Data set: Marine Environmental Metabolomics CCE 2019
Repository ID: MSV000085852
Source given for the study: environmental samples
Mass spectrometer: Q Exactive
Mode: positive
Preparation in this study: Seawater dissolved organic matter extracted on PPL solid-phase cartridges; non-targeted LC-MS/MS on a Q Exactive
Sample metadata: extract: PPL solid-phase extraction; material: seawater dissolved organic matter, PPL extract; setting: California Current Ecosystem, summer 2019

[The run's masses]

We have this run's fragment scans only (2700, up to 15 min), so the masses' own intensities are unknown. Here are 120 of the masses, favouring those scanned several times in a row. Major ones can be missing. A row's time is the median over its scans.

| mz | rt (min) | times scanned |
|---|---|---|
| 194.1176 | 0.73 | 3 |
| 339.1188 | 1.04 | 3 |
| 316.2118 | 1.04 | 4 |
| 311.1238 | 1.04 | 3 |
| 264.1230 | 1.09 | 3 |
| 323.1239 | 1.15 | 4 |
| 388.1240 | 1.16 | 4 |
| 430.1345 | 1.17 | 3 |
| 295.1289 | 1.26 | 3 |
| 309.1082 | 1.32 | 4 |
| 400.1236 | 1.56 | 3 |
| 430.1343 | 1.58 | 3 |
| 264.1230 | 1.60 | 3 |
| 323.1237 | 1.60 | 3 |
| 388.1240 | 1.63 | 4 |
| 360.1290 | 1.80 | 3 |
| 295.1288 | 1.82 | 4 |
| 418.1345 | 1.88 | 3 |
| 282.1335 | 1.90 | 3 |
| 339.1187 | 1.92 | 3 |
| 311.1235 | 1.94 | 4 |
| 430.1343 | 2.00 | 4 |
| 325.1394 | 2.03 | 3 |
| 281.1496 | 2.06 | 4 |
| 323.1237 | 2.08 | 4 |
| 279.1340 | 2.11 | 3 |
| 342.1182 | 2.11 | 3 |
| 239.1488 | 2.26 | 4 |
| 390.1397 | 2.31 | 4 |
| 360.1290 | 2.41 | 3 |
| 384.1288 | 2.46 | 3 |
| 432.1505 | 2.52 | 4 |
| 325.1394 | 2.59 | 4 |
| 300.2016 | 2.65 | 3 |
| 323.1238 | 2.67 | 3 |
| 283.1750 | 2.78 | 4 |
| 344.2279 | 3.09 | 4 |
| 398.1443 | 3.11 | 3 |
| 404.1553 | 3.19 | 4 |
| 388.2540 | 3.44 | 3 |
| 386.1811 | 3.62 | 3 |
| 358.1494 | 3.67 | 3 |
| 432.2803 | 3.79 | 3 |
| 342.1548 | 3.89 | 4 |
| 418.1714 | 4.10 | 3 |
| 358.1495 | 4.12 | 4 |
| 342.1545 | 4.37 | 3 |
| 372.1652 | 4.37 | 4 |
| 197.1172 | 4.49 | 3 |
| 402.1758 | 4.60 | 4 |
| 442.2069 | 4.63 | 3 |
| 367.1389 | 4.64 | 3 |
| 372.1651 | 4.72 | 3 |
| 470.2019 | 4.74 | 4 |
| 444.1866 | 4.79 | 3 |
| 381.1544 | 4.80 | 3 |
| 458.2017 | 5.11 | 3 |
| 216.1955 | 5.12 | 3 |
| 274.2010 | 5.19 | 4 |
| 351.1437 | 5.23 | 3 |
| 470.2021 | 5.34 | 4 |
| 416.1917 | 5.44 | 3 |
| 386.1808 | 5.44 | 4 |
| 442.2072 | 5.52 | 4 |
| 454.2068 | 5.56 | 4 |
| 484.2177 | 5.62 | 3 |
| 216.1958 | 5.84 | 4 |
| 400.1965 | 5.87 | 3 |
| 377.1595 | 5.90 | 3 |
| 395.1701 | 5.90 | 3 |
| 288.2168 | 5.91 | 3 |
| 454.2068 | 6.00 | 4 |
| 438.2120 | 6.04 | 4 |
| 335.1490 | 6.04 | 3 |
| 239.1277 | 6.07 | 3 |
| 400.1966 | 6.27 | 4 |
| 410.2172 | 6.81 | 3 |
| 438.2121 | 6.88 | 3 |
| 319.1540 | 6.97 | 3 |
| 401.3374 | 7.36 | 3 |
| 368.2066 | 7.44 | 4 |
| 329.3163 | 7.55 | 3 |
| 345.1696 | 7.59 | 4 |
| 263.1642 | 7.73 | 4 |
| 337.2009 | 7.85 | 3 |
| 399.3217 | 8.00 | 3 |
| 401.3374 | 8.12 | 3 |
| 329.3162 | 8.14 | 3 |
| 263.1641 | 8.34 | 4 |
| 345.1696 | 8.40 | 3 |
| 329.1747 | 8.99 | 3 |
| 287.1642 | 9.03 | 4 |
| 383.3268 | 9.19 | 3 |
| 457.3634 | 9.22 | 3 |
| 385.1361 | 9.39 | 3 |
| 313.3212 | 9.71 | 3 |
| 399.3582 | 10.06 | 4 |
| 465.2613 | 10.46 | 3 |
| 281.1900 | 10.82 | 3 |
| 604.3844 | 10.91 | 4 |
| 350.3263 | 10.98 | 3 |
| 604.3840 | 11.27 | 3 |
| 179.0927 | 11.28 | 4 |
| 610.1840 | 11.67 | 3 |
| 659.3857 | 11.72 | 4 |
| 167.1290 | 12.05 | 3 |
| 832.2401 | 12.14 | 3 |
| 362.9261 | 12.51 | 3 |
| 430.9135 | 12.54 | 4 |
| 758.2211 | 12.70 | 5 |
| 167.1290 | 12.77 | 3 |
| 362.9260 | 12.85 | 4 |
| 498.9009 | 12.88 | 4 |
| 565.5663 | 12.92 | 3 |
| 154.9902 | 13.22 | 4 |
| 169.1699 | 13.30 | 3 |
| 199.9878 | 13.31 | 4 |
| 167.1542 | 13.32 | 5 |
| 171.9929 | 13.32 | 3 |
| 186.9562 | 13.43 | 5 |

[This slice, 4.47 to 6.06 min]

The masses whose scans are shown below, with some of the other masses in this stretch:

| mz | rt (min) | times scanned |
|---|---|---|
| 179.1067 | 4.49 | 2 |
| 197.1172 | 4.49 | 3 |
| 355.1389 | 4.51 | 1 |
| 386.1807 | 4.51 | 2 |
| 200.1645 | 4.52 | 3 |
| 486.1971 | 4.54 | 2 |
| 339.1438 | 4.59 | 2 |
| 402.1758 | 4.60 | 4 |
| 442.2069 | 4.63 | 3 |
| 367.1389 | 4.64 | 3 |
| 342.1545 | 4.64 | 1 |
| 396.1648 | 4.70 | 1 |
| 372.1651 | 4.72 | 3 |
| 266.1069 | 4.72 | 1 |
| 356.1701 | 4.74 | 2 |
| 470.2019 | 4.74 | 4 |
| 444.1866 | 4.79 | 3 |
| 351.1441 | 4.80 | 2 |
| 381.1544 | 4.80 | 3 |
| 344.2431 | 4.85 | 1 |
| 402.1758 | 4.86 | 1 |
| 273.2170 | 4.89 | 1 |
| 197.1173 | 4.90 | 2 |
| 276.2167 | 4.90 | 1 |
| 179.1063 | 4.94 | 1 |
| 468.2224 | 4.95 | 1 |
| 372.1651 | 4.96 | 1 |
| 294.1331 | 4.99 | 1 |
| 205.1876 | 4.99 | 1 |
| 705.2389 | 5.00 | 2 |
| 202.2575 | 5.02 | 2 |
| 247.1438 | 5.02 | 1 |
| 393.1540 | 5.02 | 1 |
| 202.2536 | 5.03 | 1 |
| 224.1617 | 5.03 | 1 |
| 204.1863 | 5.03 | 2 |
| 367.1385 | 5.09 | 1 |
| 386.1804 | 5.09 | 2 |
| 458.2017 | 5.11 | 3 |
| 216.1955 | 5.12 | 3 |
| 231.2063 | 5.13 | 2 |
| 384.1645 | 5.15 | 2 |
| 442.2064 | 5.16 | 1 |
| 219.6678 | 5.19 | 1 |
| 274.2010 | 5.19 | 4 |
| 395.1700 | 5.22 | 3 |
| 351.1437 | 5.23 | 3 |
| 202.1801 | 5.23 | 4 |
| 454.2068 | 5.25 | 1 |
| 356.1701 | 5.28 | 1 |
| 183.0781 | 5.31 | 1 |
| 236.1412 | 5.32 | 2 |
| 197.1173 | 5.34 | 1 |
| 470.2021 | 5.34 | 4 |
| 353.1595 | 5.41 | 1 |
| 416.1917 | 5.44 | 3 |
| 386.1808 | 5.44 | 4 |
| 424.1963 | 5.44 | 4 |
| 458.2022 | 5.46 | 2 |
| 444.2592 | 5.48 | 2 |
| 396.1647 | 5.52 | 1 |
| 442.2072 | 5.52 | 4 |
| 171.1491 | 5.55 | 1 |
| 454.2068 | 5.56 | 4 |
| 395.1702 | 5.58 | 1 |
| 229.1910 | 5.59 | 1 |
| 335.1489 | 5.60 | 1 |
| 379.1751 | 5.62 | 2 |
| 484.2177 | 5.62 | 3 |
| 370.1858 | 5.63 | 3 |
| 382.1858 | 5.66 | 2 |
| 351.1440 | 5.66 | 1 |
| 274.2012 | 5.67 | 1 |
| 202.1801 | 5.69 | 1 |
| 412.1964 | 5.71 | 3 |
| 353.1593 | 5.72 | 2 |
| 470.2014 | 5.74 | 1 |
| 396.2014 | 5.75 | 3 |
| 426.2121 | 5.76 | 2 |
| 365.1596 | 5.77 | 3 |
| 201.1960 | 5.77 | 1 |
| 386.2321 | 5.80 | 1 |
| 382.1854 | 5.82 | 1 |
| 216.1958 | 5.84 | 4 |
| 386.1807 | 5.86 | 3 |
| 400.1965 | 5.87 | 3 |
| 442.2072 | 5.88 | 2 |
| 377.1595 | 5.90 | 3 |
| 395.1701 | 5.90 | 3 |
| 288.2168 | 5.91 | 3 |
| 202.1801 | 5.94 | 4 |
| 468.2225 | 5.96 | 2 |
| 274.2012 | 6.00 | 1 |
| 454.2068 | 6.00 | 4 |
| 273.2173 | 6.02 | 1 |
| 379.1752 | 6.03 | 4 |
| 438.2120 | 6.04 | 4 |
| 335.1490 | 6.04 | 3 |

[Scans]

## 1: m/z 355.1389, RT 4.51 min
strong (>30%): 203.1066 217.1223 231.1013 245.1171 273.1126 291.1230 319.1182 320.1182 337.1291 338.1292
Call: Fragment formulas: 337.1291 C17H21O7+, 319.1182 C17H19O6+, 291.1230 C16H19O5+, 273.1126 C16H17O4+, 245.1171 C15H17O3+, 203.1066 C13H15O2+. C17H23O8+; most likely C17H22O8 as [M+H]+. No structure assigned.

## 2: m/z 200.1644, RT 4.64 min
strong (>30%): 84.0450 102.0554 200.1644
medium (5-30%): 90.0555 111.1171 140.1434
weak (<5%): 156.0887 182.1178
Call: Assigned ions: 102.0554 C4H8NO2+, 84.0450 C4H6NO+. The ion is C11H22NO2+.

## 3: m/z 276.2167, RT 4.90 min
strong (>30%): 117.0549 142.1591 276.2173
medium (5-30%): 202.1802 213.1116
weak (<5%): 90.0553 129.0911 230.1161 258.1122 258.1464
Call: C14H30NO4+; most likely C14H29NO4 as [M+H]+. No structure assigned.
Ranked candidates for C14H29NO4 [M+H]+: CCCCCCCCNCCC(=O)OCC(O)CO (in silico), p=17%; something else, p=83%

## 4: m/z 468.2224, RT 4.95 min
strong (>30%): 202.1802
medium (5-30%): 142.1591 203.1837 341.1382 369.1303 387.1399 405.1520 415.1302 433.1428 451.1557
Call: Tentative composition C23H34NO9+. This spectrum alone may not be enough to confirm it.

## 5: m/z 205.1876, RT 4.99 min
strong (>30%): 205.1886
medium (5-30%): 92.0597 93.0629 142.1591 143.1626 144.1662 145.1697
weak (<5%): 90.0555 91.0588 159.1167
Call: No confident match or formula.

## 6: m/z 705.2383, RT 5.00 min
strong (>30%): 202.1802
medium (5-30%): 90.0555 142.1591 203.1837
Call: Tentative composition C34H41O16+. This ion alone may not settle the call. Some main peaks are unassigned, so the spectrum may be mixed.

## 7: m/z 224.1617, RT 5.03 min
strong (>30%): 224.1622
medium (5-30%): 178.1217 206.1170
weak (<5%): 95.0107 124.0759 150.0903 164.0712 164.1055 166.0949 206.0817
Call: The ion is C11H23NNaO2+. This ion alone may not settle the call.

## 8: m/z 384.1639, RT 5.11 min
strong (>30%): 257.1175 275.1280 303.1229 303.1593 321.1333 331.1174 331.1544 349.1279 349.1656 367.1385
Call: Peaks explained: 321.1333 C17H21O6+, 303.1229 C17H19O5+. C18H26NO8+; most likely C18H22O8 as [M+NH4]+. No structure assigned.

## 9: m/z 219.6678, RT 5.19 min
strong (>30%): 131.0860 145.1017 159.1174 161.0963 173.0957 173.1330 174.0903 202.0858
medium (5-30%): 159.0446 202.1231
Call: Not annotated.

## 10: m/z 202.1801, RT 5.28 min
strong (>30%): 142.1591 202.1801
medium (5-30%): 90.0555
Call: C11H24NO2+; most likely C11H23NO2 as [M+H]+. No structure assigned. Likely class: Carboxylic acids and derivatives.

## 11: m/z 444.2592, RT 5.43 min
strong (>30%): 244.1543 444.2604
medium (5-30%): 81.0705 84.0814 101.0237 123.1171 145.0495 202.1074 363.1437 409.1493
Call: Low-mass fragments fit 123.1171 C9H15+, 101.0237 C4H5O3+, 84.0814 C5H10N+, 81.0705 C6H9+.

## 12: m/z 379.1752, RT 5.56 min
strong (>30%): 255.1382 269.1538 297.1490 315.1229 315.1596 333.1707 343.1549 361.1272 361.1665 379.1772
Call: Peaks explained: 361.1665 C20H25O6+, 343.1549 C20H23O5+, 315.1596 C19H23O4+, 297.1490 C19H21O3+. The ion is C20H27O7+.

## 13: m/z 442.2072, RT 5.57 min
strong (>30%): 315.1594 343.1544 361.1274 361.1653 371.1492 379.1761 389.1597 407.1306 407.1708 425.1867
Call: C21H32NO9+; most likely C21H28O9 as [M+NH4]+. No structure assigned.

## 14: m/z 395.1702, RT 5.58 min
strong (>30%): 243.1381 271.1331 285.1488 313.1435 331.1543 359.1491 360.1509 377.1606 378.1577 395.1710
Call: C20H27O8+; most likely C20H26O8 as [M+H]+. No structure assigned. Likely class: Prenol lipids.

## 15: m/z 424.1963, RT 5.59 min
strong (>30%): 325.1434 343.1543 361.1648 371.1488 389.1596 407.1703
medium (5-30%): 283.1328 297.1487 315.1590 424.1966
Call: C21H30NO8+; most likely C21H26O8 as [M+NH4]+. No structure assigned.

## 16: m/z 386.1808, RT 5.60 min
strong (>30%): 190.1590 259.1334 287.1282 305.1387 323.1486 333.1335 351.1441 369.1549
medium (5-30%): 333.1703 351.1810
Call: The ion is C18H28NO8+.

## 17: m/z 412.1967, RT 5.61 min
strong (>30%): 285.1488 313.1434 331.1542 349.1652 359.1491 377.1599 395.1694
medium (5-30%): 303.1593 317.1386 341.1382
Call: Assigned product ions: 377.1599 C20H25O7+, 359.1491 C20H23O6+, 349.1652 C19H25O6+, 331.1542 C19H23O5+, 303.1593 C18H23O4+, 285.1488 C18H21O3+. C20H30NO8+; most likely C20H26O8 as [M+NH4]+. No structure assigned.

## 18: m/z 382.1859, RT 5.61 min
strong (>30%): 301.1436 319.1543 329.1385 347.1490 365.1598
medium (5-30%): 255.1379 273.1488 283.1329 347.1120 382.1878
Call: The ion is C19H28NO7+.

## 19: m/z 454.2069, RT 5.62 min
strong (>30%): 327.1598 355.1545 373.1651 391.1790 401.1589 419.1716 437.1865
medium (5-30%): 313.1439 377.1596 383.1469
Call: C22H32NO9+; most likely C22H28O9 as [M+NH4]+. No structure assigned. Likely class: Prenol lipids.

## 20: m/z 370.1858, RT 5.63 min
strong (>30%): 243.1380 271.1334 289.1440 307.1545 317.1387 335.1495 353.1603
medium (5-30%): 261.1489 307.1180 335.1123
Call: Fragments: 353.1603 C18H25O7+, 335.1495 C18H23O6+, 289.1440 C17H21O4+. C18H28NO7+; most likely C18H24O7 as [M+NH4]+. No structure assigned.

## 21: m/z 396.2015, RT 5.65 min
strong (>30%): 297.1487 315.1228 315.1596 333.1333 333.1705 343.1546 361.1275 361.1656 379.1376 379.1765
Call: C20H30NO7+; most likely C20H26O7 as [M+NH4]+. No structure assigned.

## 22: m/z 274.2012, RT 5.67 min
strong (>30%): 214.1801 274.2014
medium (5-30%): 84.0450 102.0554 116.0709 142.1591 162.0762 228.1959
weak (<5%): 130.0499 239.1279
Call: C14H28NO4+; most likely C14H27NO4 as [M+H]+. No structure assigned. Likely class: Carboxylic acids and derivatives.
Ranked candidates for C14H27NO4 [M+H]+: 3-[2-carboxyethyl(octyl)amino]propanoic acid, CCCCCCCCN(CCC(=O)O)CCC(=O)O, p=10%; something else, p=90%

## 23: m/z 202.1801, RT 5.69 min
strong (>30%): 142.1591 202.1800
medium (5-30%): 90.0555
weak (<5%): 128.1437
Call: C11H24NO2+; most likely C11H23NO2 as [M+H]+. No structure assigned. Likely class: Carboxylic acids and derivatives.
Ranked candidates for C11H23NO2 [M+H]+: 3-(octylamino)propanoic acid, CCCCCCCCNCCC(=O)O, p=14%; 2-methoxy-N-octylacetamide, CCCCCCCCNC(=O)COC, p=5%; 3-(6-methylheptylamino)propanoic acid, CC(C)CCCCCNCCC(=O)O, p=4%; something else, p=77%

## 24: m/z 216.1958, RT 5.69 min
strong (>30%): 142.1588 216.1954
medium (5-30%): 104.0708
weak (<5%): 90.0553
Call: C12H26NO2+; most likely C12H25NO2 as [M+H]+. No structure assigned. Likely class: Carboxylic acids and derivatives.

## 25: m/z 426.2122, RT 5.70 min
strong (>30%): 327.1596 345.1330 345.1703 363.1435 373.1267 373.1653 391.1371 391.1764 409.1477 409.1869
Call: C21H32NO8+; most likely C21H28O8 as [M+NH4]+. No structure assigned.

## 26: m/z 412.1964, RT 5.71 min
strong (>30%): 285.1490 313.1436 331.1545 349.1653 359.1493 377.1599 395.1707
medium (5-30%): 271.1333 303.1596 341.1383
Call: Fragments: 395.1707 C20H27O8+, 377.1599 C20H25O7+, 359.1493 C20H23O6+, 349.1653 C19H25O6+, 331.1545 C19H23O5+, 313.1436 C19H21O4+. C20H30NO8+; most likely C20H26O8 as [M+NH4]+. No structure assigned.

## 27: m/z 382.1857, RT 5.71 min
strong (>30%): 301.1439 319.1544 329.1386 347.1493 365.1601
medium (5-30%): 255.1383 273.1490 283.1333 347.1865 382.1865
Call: C19H28NO7+; most likely C19H24O7 as [M+NH4]+. No structure assigned.

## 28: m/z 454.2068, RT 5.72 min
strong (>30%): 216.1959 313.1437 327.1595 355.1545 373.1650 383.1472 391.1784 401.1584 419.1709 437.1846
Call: The ion is C22H32NO9+. Likely class: Prenol lipids.

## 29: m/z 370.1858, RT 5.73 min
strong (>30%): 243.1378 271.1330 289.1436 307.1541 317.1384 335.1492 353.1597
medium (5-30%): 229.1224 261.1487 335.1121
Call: C18H28NO7+; most likely C18H24O7 as [M+NH4]+. No structure assigned.

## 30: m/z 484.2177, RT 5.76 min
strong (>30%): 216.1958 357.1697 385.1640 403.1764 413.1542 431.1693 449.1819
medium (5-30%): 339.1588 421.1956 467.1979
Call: Assigned product ions: 449.1819 C23H29O9+, 403.1764 C22H27O7+, 357.1697 C21H25O5+, 216.1958 C12H26NO2+. The ion is C23H34NO10+.

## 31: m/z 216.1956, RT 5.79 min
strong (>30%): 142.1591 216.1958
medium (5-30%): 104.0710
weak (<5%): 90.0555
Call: Fragments: 142.1591 C9H20N+, 104.0710 C4H10NO2+. C12H26NO2+; most likely C12H25NO2 as [M+H]+. No structure assigned. Likely class: Carboxylic acids and derivatives.

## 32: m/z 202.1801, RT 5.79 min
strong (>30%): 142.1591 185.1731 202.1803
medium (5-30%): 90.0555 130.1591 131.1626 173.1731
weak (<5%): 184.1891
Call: C11H24NO2+; most likely C11H23NO2 as [M+H]+. No structure assigned.
Ranked candidates for C11H23NO2 [M+H]+: 3-(octylamino)propanoic acid, CCCCCCCCNCCC(=O)O, p=13%; CCCCCC(CC)NC(C)C(=O)O, p=5%; something else, p=82%

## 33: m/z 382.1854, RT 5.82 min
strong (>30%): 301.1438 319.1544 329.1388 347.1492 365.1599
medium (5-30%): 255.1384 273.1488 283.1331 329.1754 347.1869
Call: C19H28NO7+; most likely C19H24O7 as [M+NH4]+. No structure assigned.

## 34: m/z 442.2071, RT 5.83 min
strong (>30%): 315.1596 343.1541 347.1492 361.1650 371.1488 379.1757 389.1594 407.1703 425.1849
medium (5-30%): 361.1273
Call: Peaks explained: 407.1703 C21H27O8+, 361.1650 C20H25O6+, 343.1541 C20H23O5+. C21H32NO9+; most likely C21H28O9 as [M+NH4]+. No structure assigned.

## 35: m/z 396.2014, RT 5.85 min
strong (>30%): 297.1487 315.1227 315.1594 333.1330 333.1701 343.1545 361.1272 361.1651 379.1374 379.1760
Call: The ion is C20H30NO7+.

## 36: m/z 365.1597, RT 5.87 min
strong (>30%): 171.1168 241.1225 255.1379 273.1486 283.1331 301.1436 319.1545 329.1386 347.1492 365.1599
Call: Fragment formulas: 347.1492 C19H23O6+, 319.1545 C18H23O5+, 301.1436 C18H21O4+. The ion is C19H25O7+.

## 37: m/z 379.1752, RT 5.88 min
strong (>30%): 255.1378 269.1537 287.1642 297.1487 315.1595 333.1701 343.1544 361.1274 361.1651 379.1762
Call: Fragment formulas: 361.1651 C20H25O6+, 343.1544 C20H23O5+, 333.1701 C19H25O5+, 315.1595 C19H23O4+, 297.1487 C19H21O3+, 269.1537 C18H21O2+. The ion is C20H27O7+.

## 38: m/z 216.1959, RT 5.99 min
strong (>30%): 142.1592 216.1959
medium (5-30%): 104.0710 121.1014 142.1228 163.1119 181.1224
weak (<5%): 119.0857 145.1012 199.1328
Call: C12H26NO2+; most likely C12H25NO2 as [M+H]+. No structure assigned. Likely class: Carboxylic acids and derivatives.

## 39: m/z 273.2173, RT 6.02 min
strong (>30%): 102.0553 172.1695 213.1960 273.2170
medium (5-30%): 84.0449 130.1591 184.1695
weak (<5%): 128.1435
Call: Fragments: 172.1695 C10H22NO+, 102.0553 C4H8NO2+. C14H29N2O3+; most likely C14H28N2O3 as [M+H]+. No structure assigned. Likely class: Carboxylic acids and derivatives.
Ranked candidates for C14H28N2O3 [M+H]+: CCCCCCCCNC(=O)CCNCCC(=O)O (in silico), p=17%; something else, p=83%

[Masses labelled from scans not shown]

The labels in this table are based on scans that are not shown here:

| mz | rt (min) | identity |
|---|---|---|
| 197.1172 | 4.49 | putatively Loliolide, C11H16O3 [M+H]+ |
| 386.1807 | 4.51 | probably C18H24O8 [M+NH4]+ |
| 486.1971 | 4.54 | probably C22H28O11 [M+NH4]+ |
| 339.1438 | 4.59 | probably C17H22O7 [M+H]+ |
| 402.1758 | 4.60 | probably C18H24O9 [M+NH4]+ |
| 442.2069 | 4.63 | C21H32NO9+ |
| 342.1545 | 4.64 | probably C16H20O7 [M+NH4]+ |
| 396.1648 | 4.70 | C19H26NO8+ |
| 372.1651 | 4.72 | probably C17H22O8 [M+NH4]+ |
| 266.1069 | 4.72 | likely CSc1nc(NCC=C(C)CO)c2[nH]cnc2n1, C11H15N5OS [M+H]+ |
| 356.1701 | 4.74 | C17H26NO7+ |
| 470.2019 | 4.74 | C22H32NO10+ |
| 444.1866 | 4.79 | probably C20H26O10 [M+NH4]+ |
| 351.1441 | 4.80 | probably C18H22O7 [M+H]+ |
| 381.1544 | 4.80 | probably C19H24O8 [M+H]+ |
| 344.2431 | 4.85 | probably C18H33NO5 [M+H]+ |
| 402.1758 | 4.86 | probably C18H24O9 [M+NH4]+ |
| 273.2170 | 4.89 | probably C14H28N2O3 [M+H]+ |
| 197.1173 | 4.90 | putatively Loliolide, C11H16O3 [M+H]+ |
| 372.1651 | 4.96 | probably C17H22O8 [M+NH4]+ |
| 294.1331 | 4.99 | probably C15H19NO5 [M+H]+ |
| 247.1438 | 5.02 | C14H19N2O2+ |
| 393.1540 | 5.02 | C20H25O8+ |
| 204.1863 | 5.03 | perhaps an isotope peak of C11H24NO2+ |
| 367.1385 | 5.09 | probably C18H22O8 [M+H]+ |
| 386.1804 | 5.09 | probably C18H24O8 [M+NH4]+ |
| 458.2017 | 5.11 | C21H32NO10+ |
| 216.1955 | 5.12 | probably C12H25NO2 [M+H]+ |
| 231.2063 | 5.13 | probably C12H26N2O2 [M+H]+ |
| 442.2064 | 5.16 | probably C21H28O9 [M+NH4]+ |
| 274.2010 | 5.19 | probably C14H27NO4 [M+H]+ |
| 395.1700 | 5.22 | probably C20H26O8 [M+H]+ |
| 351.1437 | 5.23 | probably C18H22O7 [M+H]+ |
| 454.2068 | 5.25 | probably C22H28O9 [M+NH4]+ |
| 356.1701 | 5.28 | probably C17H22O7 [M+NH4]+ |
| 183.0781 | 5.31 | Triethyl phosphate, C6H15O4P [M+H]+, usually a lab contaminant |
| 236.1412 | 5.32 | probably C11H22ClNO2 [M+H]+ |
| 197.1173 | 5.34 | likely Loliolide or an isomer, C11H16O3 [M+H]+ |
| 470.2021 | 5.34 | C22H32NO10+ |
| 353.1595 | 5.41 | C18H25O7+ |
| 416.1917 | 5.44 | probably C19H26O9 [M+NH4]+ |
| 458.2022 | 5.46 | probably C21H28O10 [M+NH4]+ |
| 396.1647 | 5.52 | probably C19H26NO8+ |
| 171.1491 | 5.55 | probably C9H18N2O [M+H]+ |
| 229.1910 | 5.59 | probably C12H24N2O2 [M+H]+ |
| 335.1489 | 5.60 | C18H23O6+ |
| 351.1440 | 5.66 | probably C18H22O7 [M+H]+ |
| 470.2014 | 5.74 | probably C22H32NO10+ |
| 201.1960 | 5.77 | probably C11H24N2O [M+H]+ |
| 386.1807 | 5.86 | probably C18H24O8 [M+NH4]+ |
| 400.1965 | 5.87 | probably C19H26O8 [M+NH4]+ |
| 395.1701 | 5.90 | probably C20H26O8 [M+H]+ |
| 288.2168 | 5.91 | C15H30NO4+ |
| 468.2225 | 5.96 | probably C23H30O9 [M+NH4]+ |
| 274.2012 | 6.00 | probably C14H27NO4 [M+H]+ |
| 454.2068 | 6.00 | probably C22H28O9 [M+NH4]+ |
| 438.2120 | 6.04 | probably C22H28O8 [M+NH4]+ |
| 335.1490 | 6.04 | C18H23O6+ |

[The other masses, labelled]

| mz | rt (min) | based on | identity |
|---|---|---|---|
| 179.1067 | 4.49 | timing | probably [M+H-H2O]+ of the molecule that gives 197.1172 (putatively Loliolide) |
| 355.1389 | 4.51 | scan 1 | probably C17H22O8 [M+H]+ |
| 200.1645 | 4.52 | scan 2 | C11H22NO2+ |
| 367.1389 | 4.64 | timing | probably [M+H-H2O]+ of the molecule that gives 402.1758 (C18H24O9) |
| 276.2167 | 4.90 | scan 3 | probably C14H29NO4 [M+H]+ |
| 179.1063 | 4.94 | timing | probably [M+H-H2O]+ of the molecule that gives 197.1173 (putatively Loliolide) |
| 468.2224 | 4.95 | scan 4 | tentatively C23H34NO9+ |
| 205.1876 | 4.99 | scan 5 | unknown |
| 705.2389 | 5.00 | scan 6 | tentatively C34H41O16+ (the spectrum may be mixed) |
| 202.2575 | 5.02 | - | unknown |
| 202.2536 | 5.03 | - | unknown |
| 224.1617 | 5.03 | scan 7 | probably C11H23NNaO2+ |
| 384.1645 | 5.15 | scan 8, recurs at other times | probably C18H22O8 [M+NH4]+ (perhaps background, or a peak's tail) |
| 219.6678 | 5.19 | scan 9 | unknown |
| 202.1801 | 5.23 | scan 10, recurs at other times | probably C11H23NO2 [M+H]+ (perhaps background, or a peak's tail) |
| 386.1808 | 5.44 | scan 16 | C18H28NO8+ |
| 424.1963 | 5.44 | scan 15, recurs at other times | probably C21H26O8 [M+NH4]+ (perhaps background, or a peak's tail) |
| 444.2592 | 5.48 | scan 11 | unknown |
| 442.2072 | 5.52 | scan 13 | probably C21H28O9 [M+NH4]+ |
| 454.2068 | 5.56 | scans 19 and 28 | probably C22H28O9 [M+NH4]+ |
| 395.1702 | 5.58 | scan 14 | probably C20H26O8 [M+H]+ |
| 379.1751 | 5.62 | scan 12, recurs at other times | C20H27O7+ (perhaps background, or a peak's tail) |
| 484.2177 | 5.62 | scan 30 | C23H34NO10+ |
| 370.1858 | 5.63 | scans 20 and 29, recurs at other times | probably C18H24O7 [M+NH4]+ (perhaps background, or a peak's tail) |
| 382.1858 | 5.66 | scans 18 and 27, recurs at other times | probably C19H24O7 [M+NH4]+ (perhaps background, or a peak's tail) |
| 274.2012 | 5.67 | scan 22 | probably C14H27NO4 [M+H]+ |
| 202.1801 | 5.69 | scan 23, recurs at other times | probably C11H23NO2 [M+H]+ (perhaps background, or a peak's tail) |
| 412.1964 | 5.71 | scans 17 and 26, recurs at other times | probably C20H26O8 [M+NH4]+ (perhaps background, or a peak's tail) |
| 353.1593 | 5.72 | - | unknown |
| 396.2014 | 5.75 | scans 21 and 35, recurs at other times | probably C20H26O7 [M+NH4]+ (perhaps background, or a peak's tail) |
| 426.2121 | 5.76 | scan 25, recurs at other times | probably C21H28O8 [M+NH4]+ (perhaps background, or a peak's tail) |
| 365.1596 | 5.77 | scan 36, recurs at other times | C19H25O7+ (perhaps background, or a peak's tail) |
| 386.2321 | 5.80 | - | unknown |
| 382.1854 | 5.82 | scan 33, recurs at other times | probably C19H24O7 [M+NH4]+ (perhaps background, or a peak's tail) |
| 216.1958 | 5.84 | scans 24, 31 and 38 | probably C12H25NO2 [M+H]+ |
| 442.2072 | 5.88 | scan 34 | probably C21H28O9 [M+NH4]+ |
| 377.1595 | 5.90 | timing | probably [M+H-H2O]+ of the molecule that gives 395.1701 (C20H26O8) |
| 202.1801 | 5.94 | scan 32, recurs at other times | probably C11H23NO2 [M+H]+ (perhaps background, or a peak's tail) |
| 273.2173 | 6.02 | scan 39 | probably C14H28N2O3 [M+H]+ |
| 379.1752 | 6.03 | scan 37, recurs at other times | C20H27O7+ (perhaps background, or a peak's tail) |

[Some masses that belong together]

- At 4.49 min, 2 masses probably come from one molecule, putatively Loliolide (C11H16O3): 197.1172 [M+H]+ and 179.1067 [M+H-H2O]+.
- At 4.60 min, 2 masses probably come from one molecule, C18H24O9: 402.1758 [M+NH4]+ and 367.1389 [M+H-H2O]+.
- At 4.90 min, 2 masses probably come from one molecule, putatively Loliolide (C11H16O3): 197.1173 [M+H]+ and 179.1063 [M+H-H2O]+.
- At 5.90 min, 2 masses probably come from one molecule, C20H26O8: 395.1701 [M+H]+ and 377.1595 [M+H-H2O]+.